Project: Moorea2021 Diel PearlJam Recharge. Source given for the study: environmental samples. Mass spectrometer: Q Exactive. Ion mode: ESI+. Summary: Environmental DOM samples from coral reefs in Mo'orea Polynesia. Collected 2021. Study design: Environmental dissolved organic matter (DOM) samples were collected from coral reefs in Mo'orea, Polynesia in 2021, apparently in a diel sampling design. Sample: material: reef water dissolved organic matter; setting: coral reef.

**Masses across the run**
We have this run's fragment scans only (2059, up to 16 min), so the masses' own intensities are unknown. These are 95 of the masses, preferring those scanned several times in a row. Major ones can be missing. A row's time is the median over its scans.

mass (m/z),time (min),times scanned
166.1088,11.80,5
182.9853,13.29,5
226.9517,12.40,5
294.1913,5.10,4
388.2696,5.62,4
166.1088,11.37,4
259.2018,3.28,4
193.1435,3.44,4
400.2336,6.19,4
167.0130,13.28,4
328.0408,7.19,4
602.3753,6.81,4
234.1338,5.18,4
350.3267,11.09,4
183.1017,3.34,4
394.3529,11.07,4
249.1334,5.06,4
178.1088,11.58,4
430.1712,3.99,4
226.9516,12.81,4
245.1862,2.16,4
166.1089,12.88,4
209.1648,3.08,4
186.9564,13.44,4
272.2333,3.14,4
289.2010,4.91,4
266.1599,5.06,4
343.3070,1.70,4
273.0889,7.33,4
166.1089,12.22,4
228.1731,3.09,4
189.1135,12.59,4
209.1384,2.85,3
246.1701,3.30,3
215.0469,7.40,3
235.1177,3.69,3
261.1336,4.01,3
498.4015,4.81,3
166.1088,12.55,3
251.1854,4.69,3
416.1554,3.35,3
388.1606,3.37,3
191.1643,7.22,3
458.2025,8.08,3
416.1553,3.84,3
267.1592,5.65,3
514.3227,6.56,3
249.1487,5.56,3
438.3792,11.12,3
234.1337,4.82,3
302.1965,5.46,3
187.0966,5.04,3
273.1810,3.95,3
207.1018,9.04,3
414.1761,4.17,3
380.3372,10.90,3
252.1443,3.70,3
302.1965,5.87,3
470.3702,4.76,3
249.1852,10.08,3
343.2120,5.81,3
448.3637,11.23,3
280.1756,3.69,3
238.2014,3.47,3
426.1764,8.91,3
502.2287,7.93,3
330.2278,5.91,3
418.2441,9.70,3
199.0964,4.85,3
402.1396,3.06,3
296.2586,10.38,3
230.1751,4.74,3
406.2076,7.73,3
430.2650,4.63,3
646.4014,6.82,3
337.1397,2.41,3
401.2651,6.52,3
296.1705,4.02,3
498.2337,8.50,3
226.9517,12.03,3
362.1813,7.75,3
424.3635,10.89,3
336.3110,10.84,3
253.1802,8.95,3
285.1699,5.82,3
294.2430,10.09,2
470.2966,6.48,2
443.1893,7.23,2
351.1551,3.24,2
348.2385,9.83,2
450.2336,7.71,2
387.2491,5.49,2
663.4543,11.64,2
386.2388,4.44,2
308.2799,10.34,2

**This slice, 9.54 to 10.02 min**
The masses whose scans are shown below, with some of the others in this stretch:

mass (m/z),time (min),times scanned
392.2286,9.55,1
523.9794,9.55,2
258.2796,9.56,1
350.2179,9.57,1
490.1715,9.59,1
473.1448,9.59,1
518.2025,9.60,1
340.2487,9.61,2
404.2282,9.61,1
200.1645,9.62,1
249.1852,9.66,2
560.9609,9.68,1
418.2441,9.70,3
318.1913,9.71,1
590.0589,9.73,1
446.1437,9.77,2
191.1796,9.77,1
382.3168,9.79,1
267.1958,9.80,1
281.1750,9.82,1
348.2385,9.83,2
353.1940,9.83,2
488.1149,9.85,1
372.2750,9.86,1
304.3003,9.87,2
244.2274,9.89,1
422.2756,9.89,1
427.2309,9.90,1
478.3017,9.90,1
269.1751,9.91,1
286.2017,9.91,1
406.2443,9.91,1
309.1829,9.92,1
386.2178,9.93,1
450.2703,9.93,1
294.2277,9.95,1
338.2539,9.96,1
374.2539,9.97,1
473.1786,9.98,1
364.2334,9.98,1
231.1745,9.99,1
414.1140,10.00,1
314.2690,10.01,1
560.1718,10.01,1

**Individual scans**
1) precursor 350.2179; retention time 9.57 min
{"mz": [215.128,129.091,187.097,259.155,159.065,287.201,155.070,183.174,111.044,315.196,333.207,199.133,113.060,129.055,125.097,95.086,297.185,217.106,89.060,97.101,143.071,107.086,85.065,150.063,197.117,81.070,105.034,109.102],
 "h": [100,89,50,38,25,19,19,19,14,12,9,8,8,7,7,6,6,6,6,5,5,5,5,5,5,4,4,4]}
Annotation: Ion C16H32NO7+, likely [M+NH4]+ of C16H28O7; structure open. Estimated probability 0.99.
Peak assignments: m/z 81.070 C6H9+; m/z 85.065 C5H9O+; m/z 89.060 C4H9O2+; m/z 95.086 C7H11+; m/z 97.101 C7H13+; m/z 105.034 C7H5O+; m/z 107.086 C8H11+; m/z 109.102 C8H13+; m/z 111.044 C6H7O2+; m/z 113.060 C6H9O2+; m/z 125.097 C8H13O+; m/z 129.055 C6H9O3+; m/z 129.091 C7H13O2+; m/z 143.071 C7H11O3+; m/z 155.070 C8H11O3+; m/z 159.065 C7H11O4+; m/z 183.174 C12H23O+; m/z 187.097 C9H15O4+; m/z 199.133 C11H19O3+; m/z 215.128 C11H19O4+; m/z 217.106 C10H17O5+; m/z 259.155 C13H23O5+ (C3H9NO2 lost)

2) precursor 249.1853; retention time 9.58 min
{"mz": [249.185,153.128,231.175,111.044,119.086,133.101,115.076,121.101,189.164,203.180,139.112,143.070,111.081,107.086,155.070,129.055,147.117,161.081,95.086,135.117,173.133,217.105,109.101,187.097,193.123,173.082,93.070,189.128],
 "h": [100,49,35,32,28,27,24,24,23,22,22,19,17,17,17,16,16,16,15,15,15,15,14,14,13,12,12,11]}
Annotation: Ion formula C16H25O2+; adduct and structure open. Estimated probability 1.00.
Peak assignments: m/z 93.070 C7H9+; m/z 95.086 C7H11+; m/z 107.086 C8H11+; m/z 109.101 C8H13+; m/z 111.044 C6H7O2+; m/z 111.081 C7H11O+; m/z 115.076 C6H11O2+; m/z 119.086 C9H11+; m/z 121.101 C9H13+; m/z 133.101 C10H13+; m/z 135.117 C10H15+; m/z 139.112 C9H15O+; m/z 147.117 C11H15+; m/z 153.128 C10H17O+ (C6H8O lost); m/z 173.133 C13H17+ (C3H8O2 lost); m/z 189.128 C13H17O+ (C3H8O lost); m/z 189.164 C14H21+ (C2H4O2 lost); m/z 193.123 C12H17O2+ (C4H8 lost); m/z 203.180 C15H23+ (CH2O2 lost); m/z 231.175 C16H23O+ (H2O lost); m/z 249.185 C16H25O2+ (precursor)

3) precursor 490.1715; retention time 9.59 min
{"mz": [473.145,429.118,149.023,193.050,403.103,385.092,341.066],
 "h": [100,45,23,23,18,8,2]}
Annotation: Ion C24H28NO10+, likely [M+NH4]+ of C24H24O10; structure open. Estimated probability 0.98.
Peak assignments: m/z 149.023 C8H5O3+; m/z 193.050 C10H9O4+; m/z 385.092 C20H17O8+; m/z 403.103 C20H19O9+ (C4H9NO lost); m/z 429.118 C22H21O9+ (C2H7NO lost); m/z 473.145 C24H25O10+ (NH3 lost)
Candidates for C24H24O10 [M+NH4]+, with the chance of each: 0.22 O=C1OCCOCCOC(=O)c2ccc(cc2)C(=O)OCCOCCOC(=O)c2ccc1cc2; 0.13 O=C1OCCOCCOC(=O)c2cccc(c2)C(=O)OCCOCCOC(=O)c2cccc1c2; 0.05 O=C1OCCOCCOC(=O)c2ccccc2C(=O)OCCOCCOC(=O)c2ccccc21; 0.60 other

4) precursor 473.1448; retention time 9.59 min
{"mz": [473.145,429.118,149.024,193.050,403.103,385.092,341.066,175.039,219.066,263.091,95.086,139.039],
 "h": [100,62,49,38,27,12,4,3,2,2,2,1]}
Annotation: Appears at about the same time as scan 3, and together they fit one molecule, C24H24O10, as [M+NH4]+ there and [M+H]+ here. [M+H]+ of C24H24O10; a weak lead is O=C1OCCOCCOC(=O)c2cccc(c2)C(=O)OCCOCCOC(=O)c2cccc1c2 or something close to it. Estimated probability 0.52.
Peak assignments: m/z 149.024 C8H5O3+; m/z 175.039 C10H7O3+; m/z 193.050 C10H9O4+; m/z 341.066 C18H13O7+; m/z 385.092 C20H17O8+ (C4H8O2 lost); m/z 403.103 C20H19O9+ (C4H6O lost); m/z 429.118 C22H21O9+ (C2H4O lost); m/z 473.145 C24H25O10+ (precursor)

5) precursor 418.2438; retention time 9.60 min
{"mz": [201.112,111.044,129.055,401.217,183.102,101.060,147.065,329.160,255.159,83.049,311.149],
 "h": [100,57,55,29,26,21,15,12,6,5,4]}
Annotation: Ion formula C20H36NO8+; adduct and structure open. Estimated probability 1.00.
Peak assignments: m/z 83.049 C5H7O+; m/z 101.060 C5H9O2+; m/z 111.044 C6H7O2+; m/z 129.055 C6H9O3+; m/z 147.065 C6H11O4+; m/z 183.102 C10H15O3+; m/z 201.112 C10H17O4+; m/z 255.159 C14H23O4+; m/z 329.160 C16H25O7+ (C4H11NO lost); m/z 401.217 C20H33O8+ (NH3 lost)

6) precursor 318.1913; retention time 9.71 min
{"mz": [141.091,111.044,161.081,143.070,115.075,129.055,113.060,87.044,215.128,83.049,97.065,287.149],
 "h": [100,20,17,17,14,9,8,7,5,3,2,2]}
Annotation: Ion formula C15H28NO6+; adduct and structure open. Estimated probability 1.00.
Peak assignments: m/z 87.044 C4H7O2+; m/z 111.044 C6H7O2+; m/z 113.060 C6H9O2+; m/z 115.075 C6H11O2+; m/z 129.055 C6H9O3+; m/z 141.091 C8H13O2+; m/z 143.070 C7H11O3+; m/z 161.081 C7H13O4+; m/z 215.128 C11H19O4+

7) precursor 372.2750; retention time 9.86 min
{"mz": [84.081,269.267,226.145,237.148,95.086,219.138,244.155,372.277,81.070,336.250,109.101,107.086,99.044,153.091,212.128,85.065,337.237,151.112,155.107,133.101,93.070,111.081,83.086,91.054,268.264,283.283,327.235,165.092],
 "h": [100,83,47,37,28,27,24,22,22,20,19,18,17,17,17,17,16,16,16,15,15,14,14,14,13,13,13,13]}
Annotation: Best ion formula, uncertain: C20H38NO5+. Estimated probability 0.80.
Peak assignments: m/z 81.070 C6H9+; m/z 83.086 C6H11+; m/z 84.081 C5H10N+; m/z 85.065 C5H9O+; m/z 91.054 C7H7+; m/z 93.070 C7H9+; m/z 95.086 C7H11+; m/z 99.044 C5H7O2+; m/z 107.086 C8H11+; m/z 109.101 C8H13+; m/z 111.081 C7H11O+; m/z 133.101 C10H13+; m/z 151.112 C10H15O+; m/z 153.091 C9H13O2+; m/z 155.107 C9H15O2+; m/z 165.092 C10H13O2+; m/z 212.128 C11H18NO3+; m/z 226.145 C12H20NO3+; m/z 244.155 C12H22NO4+; m/z 268.264 C17H34NO+; m/z 337.237 C20H33O4+ (H2O + NH3 lost); m/z 372.277 C20H38NO5+ (precursor)

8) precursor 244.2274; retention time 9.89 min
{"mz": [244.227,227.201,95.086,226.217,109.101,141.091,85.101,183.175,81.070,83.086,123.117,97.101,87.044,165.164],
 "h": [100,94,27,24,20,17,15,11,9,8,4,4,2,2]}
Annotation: [M+H]+ of C14H29NO2; a weak lead is N-lauroylethanolamine, CCCCCCCCCCCC(=O)NCCO or something close to it. Estimated probability 0.51. Likely class: Organonitrogen compounds.
Peak assignments: m/z 81.070 C6H9+; m/z 83.086 C6H11+; m/z 85.101 C6H13+; m/z 95.086 C7H11+; m/z 109.101 C8H13+; m/z 123.117 C9H15+; m/z 183.175 C12H23O+ (C2H7NO lost); m/z 226.217 C14H28NO+ (H2O lost); m/z 227.201 C14H27O2+ (NH3 lost); m/z 244.227 C14H30NO2+ (precursor)

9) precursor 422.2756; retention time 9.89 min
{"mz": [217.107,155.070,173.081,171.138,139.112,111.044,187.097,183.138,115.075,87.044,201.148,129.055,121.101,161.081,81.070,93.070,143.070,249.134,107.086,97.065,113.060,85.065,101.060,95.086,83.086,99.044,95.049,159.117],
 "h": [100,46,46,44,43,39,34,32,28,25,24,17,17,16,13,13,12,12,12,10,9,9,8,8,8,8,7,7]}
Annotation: Ion C20H40NO8+, likely [M+NH4]+ of C20H36O8; structure open. Estimated probability 0.97.
Peak assignments: m/z 81.070 C6H9+; m/z 83.086 C6H11+; m/z 85.065 C5H9O+; m/z 87.044 C4H7O2+; m/z 93.070 C7H9+; m/z 95.049 C6H7O+; m/z 95.086 C7H11+; m/z 97.065 C6H9O+; m/z 99.044 C5H7O2+; m/z 101.060 C5H9O2+; m/z 107.086 C8H11+; m/z 111.044 C6H7O2+; m/z 113.060 C6H9O2+; m/z 115.075 C6H11O2+; m/z 121.101 C9H13+; m/z 129.055 C6H9O3+; m/z 139.112 C9H15O+; m/z 143.070 C7H11O3+; m/z 155.070 C8H11O3+; m/z 159.117 C12H15+; m/z 161.081 C7H13O4+; m/z 171.138 C10H19O2+; m/z 173.081 C8H13O4+; m/z 183.138 C11H19O2+; m/z 187.097 C9H15O4+; m/z 201.148 C11H21O3+; m/z 217.107 C10H17O5+; m/z 249.134 C11H21O6+

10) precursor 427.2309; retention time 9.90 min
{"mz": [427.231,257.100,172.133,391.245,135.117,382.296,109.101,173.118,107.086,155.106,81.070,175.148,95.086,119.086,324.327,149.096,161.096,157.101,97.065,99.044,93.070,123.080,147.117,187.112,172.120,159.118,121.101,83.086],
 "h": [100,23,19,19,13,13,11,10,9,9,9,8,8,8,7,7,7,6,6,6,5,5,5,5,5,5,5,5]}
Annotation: Appears at about the same time as scan 9, and the two masses fit one molecule, C20H36O8, as [M+NH4]+ there and [M+Na]+ here. The ion is then C20H36NaO8+.
Peak assignments: m/z 81.070 C6H9+; m/z 83.086 C6H11+; m/z 93.070 C7H9+; m/z 95.086 C7H11+; m/z 97.065 C6H9O+; m/z 99.044 C5H7O2+; m/z 107.086 C8H11+; m/z 109.101 C8H13+; m/z 119.086 C9H11+; m/z 121.101 C9H13+; m/z 123.080 C8H11O+; m/z 135.117 C10H15+; m/z 147.117 C11H15+; m/z 149.096 C10H13O+; m/z 155.106 C9H15O2+; m/z 157.101 C12H13+; m/z 159.118 C12H15+; m/z 161.096 C11H13O+; m/z 173.118 C9H17O3+; m/z 175.148 C13H19+; m/z 187.112 C13H15O+; m/z 257.100 C10H18NaO6+; m/z 427.231 C20H36NaO8+ (precursor)

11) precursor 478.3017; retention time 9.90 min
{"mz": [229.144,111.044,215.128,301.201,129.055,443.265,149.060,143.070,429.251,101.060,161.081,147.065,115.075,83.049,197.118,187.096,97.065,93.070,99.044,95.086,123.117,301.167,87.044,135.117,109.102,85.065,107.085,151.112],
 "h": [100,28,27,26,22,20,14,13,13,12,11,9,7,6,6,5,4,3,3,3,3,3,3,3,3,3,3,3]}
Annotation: Ion C23H44NO9+, likely [M+NH4]+ of C23H40O9; structure open. Estimated probability 0.97.
Peak assignments: m/z 83.049 C5H7O+; m/z 97.065 C6H9O+; m/z 101.060 C5H9O2+; m/z 111.044 C6H7O2+; m/z 115.075 C6H11O2+; m/z 129.055 C6H9O3+; m/z 143.070 C7H11O3+; m/z 147.065 C6H11O4+; m/z 149.060 C9H9O2+; m/z 161.081 C7H13O4+; m/z 187.096 C9H15O4+; m/z 197.118 C11H17O3+; m/z 215.128 C11H19O4+; m/z 229.144 C12H21O4+; m/z 301.201 C16H29O5+; m/z 429.251 C22H37O8+; m/z 443.265 C23H39O8+ (H2O + NH3 lost)

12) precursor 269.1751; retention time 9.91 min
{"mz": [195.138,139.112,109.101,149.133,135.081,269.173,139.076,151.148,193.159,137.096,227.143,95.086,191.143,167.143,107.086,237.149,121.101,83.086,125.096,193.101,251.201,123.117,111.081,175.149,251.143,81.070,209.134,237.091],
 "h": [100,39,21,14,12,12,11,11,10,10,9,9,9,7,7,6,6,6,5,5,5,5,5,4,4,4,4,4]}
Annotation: Ion C15H25O4+, likely [M+H]+ of C15H24O4; structure open. Estimated probability 0.89.
Peak assignments: m/z 81.070 C6H9+; m/z 83.086 C6H11+; m/z 95.086 C7H11+; m/z 107.086 C8H11+; m/z 109.101 C8H13+; m/z 111.081 C7H11O+; m/z 121.101 C9H13+; m/z 123.117 C9H15+; m/z 125.096 C8H13O+; m/z 135.081 C9H11O+; m/z 137.096 C9H13O+; m/z 139.076 C8H11O2+; m/z 139.112 C9H15O+; m/z 149.133 C11H17+; m/z 151.148 C11H19+; m/z 167.143 C11H19O+; m/z 175.149 C13H19+ (C2H6O4 lost); m/z 191.143 C13H19O+ (C2H6O3 lost); m/z 193.159 C13H21O+ (C2H4O3 lost); m/z 195.138 C12H19O2+ (C3H6O2 lost); m/z 237.149 C14H21O3+ (CH4O lost); m/z 269.173 C15H25O4+ (precursor)

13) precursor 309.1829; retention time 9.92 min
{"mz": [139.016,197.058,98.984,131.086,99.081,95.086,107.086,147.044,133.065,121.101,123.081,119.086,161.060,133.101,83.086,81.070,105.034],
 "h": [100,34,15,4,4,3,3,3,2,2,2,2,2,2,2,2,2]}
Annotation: Best ion formula, uncertain: C14H30O5P+. Estimated probability 0.59.
Peak assignments: m/z 98.984 H4O4P+; m/z 131.086 C10H11+; m/z 139.016 C3H8O4P+; m/z 197.058 C6H14O5P+

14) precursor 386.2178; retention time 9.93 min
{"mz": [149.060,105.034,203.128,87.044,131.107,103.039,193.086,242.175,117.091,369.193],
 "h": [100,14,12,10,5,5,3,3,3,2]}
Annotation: Ion C19H32NO7+, likely [M+NH4]+ of C19H28O7; structure open. Estimated probability 1.00.
Peak assignments: m/z 87.044 C4H7O2+; m/z 103.039 C4H7O3+; m/z 105.034 C7H5O+; m/z 131.107 C7H15O2+; m/z 149.060 C9H9O2+; m/z 203.128 C10H19O4+

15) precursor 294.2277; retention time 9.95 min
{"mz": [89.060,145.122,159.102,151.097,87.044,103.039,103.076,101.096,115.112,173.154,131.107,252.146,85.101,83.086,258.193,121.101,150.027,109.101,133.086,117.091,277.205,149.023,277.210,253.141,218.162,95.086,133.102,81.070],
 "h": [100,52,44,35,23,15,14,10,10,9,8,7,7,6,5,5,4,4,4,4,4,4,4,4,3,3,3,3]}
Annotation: Ion C14H32NO5+, likely [M+NH4]+ of C14H28O5; structure open. Estimated probability 0.97.
Peak assignments: m/z 83.086 C6H11+; m/z 85.101 C6H13+; m/z 87.044 C4H7O2+; m/z 89.060 C4H9O2+; m/z 101.096 C6H13O+; m/z 103.039 C4H7O3+; m/z 103.076 C5H11O2+; m/z 109.101 C8H13+; m/z 115.112 C7H15O+; m/z 117.091 C6H13O2+; m/z 121.101 C9H13+; m/z 131.107 C7H15O2+; m/z 133.086 C6H13O3+; m/z 145.122 C8H17O2+; m/z 151.097 C6H15O4+; m/z 159.102 C8H15O3+; m/z 173.154 C10H21O2+
Candidates for C14H28O5 [M+NH4]+, with the chance of each: 0.06 butyl 2-[2-(2-butoxyethoxy)ethoxy]acetate, CCCCOCCOCCOCC(=O)OCCCC; 0.05 1-[2-[2-[2-(2-ethenoxyethoxy)ethoxy]ethoxy]ethoxy]butane, C=COCCOCCOCCOCCOCCCC; 0.89 other

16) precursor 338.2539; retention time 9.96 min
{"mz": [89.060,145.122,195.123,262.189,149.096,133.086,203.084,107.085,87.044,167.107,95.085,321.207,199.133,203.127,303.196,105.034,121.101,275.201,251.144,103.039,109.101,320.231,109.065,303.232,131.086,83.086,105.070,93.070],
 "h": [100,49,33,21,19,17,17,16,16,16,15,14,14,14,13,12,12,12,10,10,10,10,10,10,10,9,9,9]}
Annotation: Ion C16H36NO6+, likely [M+NH4]+ of C16H32O6; structure open. Estimated probability 0.82.
Peak assignments: m/z 83.086 C6H11+; m/z 87.044 C4H7O2+; m/z 89.060 C4H9O2+; m/z 93.070 C7H9+; m/z 95.085 C7H11+; m/z 103.039 C4H7O3+; m/z 105.034 C7H5O+; m/z 105.070 C8H9+; m/z 107.085 C8H11+; m/z 109.065 C7H9O+; m/z 109.101 C8H13+; m/z 121.101 C9H13+; m/z 131.086 C10H11+; m/z 133.086 C6H13O3+; m/z 145.122 C8H17O2+; m/z 149.096 C10H13O+; m/z 167.107 C10H15O2+; m/z 195.123 C8H19O5+

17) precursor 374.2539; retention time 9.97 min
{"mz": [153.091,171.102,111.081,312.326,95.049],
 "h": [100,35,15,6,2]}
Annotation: Ion C19H36NO6+, likely [M+NH4]+ of C19H32O6; structure open. Estimated probability 0.92.
Peak assignments: m/z 111.081 C7H11O+; m/z 153.091 C9H13O2+; m/z 171.102 C9H15O3+

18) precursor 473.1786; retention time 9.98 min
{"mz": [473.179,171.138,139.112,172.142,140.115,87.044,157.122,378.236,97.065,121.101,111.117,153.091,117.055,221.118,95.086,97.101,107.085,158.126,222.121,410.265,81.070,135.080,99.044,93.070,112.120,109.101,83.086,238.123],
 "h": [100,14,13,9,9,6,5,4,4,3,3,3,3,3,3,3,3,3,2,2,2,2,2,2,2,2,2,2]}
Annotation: Best ion formula, uncertain: C23H30NaO9+. This ion alone may not settle the call. Estimated probability 0.65.
Peak assignments: m/z 81.070 C6H9+; m/z 83.086 C6H11+; m/z 87.044 C4H7O2+; m/z 93.070 C7H9+; m/z 95.086 C7H11+; m/z 97.065 C6H9O+; m/z 97.101 C7H13+; m/z 99.044 C5H7O2+; m/z 107.085 C8H11+; m/z 109.101 C8H13+; m/z 111.117 C8H15+; m/z 117.055 C5H9O3+; m/z 121.101 C9H13+; m/z 135.080 C9H11O+; m/z 139.112 C9H15O+; m/z 153.091 C9H13O2+; m/z 157.122 C9H17O2+; m/z 171.138 C10H19O2+; m/z 221.118 C13H17O3+; m/z 473.179 C23H30NaO9+ (precursor)

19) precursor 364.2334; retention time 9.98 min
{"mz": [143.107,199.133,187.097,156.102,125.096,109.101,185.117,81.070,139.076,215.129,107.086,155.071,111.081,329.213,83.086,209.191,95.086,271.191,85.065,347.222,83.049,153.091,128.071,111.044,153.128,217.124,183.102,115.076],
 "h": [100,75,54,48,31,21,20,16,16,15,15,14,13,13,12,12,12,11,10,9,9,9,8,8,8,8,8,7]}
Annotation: Ion formula C17H34NO7+; adduct and structure open. Estimated probability 0.99.
Peak assignments: m/z 81.070 C6H9+; m/z 83.049 C5H7O+; m/z 83.086 C6H11+; m/z 85.065 C5H9O+; m/z 95.086 C7H11+; m/z 107.086 C8H11+; m/z 109.101 C8H13+; m/z 111.044 C6H7O2+; m/z 111.081 C7H11O+; m/z 115.076 C6H11O2+; m/z 125.096 C8H13O+; m/z 139.076 C8H11O2+; m/z 143.107 C8H15O2+; m/z 153.091 C9H13O2+; m/z 153.128 C10H17O+; m/z 155.071 C8H11O3+; m/z 156.102 C8H14NO2+; m/z 183.102 C10H15O3+; m/z 185.117 C10H17O3+; m/z 187.097 C9H15O4+; m/z 199.133 C11H19O3+; m/z 209.191 C14H25O+; m/z 215.129 C11H19O4+; m/z 271.191 C15H27O4+ (C2H7NO3 lost)

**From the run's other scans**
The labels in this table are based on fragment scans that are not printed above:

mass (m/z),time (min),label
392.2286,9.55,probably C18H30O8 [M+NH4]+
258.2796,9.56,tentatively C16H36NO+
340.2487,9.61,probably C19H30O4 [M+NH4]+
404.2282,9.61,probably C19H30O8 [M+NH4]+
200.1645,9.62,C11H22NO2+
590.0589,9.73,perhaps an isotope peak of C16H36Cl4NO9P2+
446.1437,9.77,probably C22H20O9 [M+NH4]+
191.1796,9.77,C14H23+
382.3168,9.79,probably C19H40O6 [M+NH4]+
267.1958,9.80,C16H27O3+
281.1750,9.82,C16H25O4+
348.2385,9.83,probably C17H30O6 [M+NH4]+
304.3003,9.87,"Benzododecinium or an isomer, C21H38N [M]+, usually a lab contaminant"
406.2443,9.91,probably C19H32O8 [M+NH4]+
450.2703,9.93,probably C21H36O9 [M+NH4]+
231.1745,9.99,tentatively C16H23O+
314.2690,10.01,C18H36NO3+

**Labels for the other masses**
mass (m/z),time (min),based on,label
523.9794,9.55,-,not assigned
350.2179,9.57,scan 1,probably C16H28O7 [M+NH4]+
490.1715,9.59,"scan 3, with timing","probably [M+NH4]+ of the molecule that gives 473.1448 (C24H24O10), usually a lab contaminant"
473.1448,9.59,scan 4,"tentatively O=C1OCCOCCOC(=O)c2cccc(c2)C(=O)OCCOCCOC(=O)c2cccc1c2 or an isomer, C24H24O10 [M+H]+, usually a lab contaminant"
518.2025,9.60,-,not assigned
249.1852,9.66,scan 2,C16H25O2+
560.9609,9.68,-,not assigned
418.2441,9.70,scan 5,C20H36NO8+
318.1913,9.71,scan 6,C15H28NO6+
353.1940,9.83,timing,probably [M+Na]+ of the molecule that gives 348.2385 (C17H30O6)
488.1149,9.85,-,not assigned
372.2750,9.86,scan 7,tentatively C20H38NO5+
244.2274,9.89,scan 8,"tentatively N-lauroylethanolamine or an isomer, C14H29NO2 [M+H]+"
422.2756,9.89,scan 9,probably C20H36O8 [M+NH4]+
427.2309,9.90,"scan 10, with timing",probably [M+Na]+ of the molecule that gives 422.2756 (C20H36O8)
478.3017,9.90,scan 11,probably C23H40O9 [M+NH4]+
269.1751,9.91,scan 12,probably C15H24O4 [M+H]+
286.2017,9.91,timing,probably [M+NH4]+ of the molecule that gives 269.1751 (C15H24O4)
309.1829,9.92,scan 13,tentatively C14H30O5P+
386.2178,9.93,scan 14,probably C19H28O7 [M+NH4]+
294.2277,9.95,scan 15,probably C14H28O5 [M+NH4]+
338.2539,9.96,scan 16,probably C16H32O6 [M+NH4]+
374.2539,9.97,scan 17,probably C19H32O6 [M+NH4]+
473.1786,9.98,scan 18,tentatively C23H30NaO9+
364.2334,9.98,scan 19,C17H34NO7+
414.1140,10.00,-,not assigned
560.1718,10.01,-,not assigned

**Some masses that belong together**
- At 9.59 min, 2 masses probably come from one molecule, tentatively O=C1OCCOCCOC(=O)c2cccc(c2)C(=O)OCCOCCOC(=O)c2cccc1c2 or an isomer (C24H24O10), usually a lab contaminant: 473.1448 [M+H]+ and 490.1715 [M+NH4]+.
- At 9.83 min, 2 masses probably come from one molecule, C17H30O6: 348.2385 [M+NH4]+ and 353.1940 [M+Na]+.
- At 9.89 min, 2 masses probably come from one molecule, C20H36O8: 422.2756 [M+NH4]+ and 427.2309 [M+Na]+.
- At 9.91 min, 2 masses probably come from one molecule, C15H24O4: 269.1751 [M+H]+ and 286.2017 [M+NH4]+.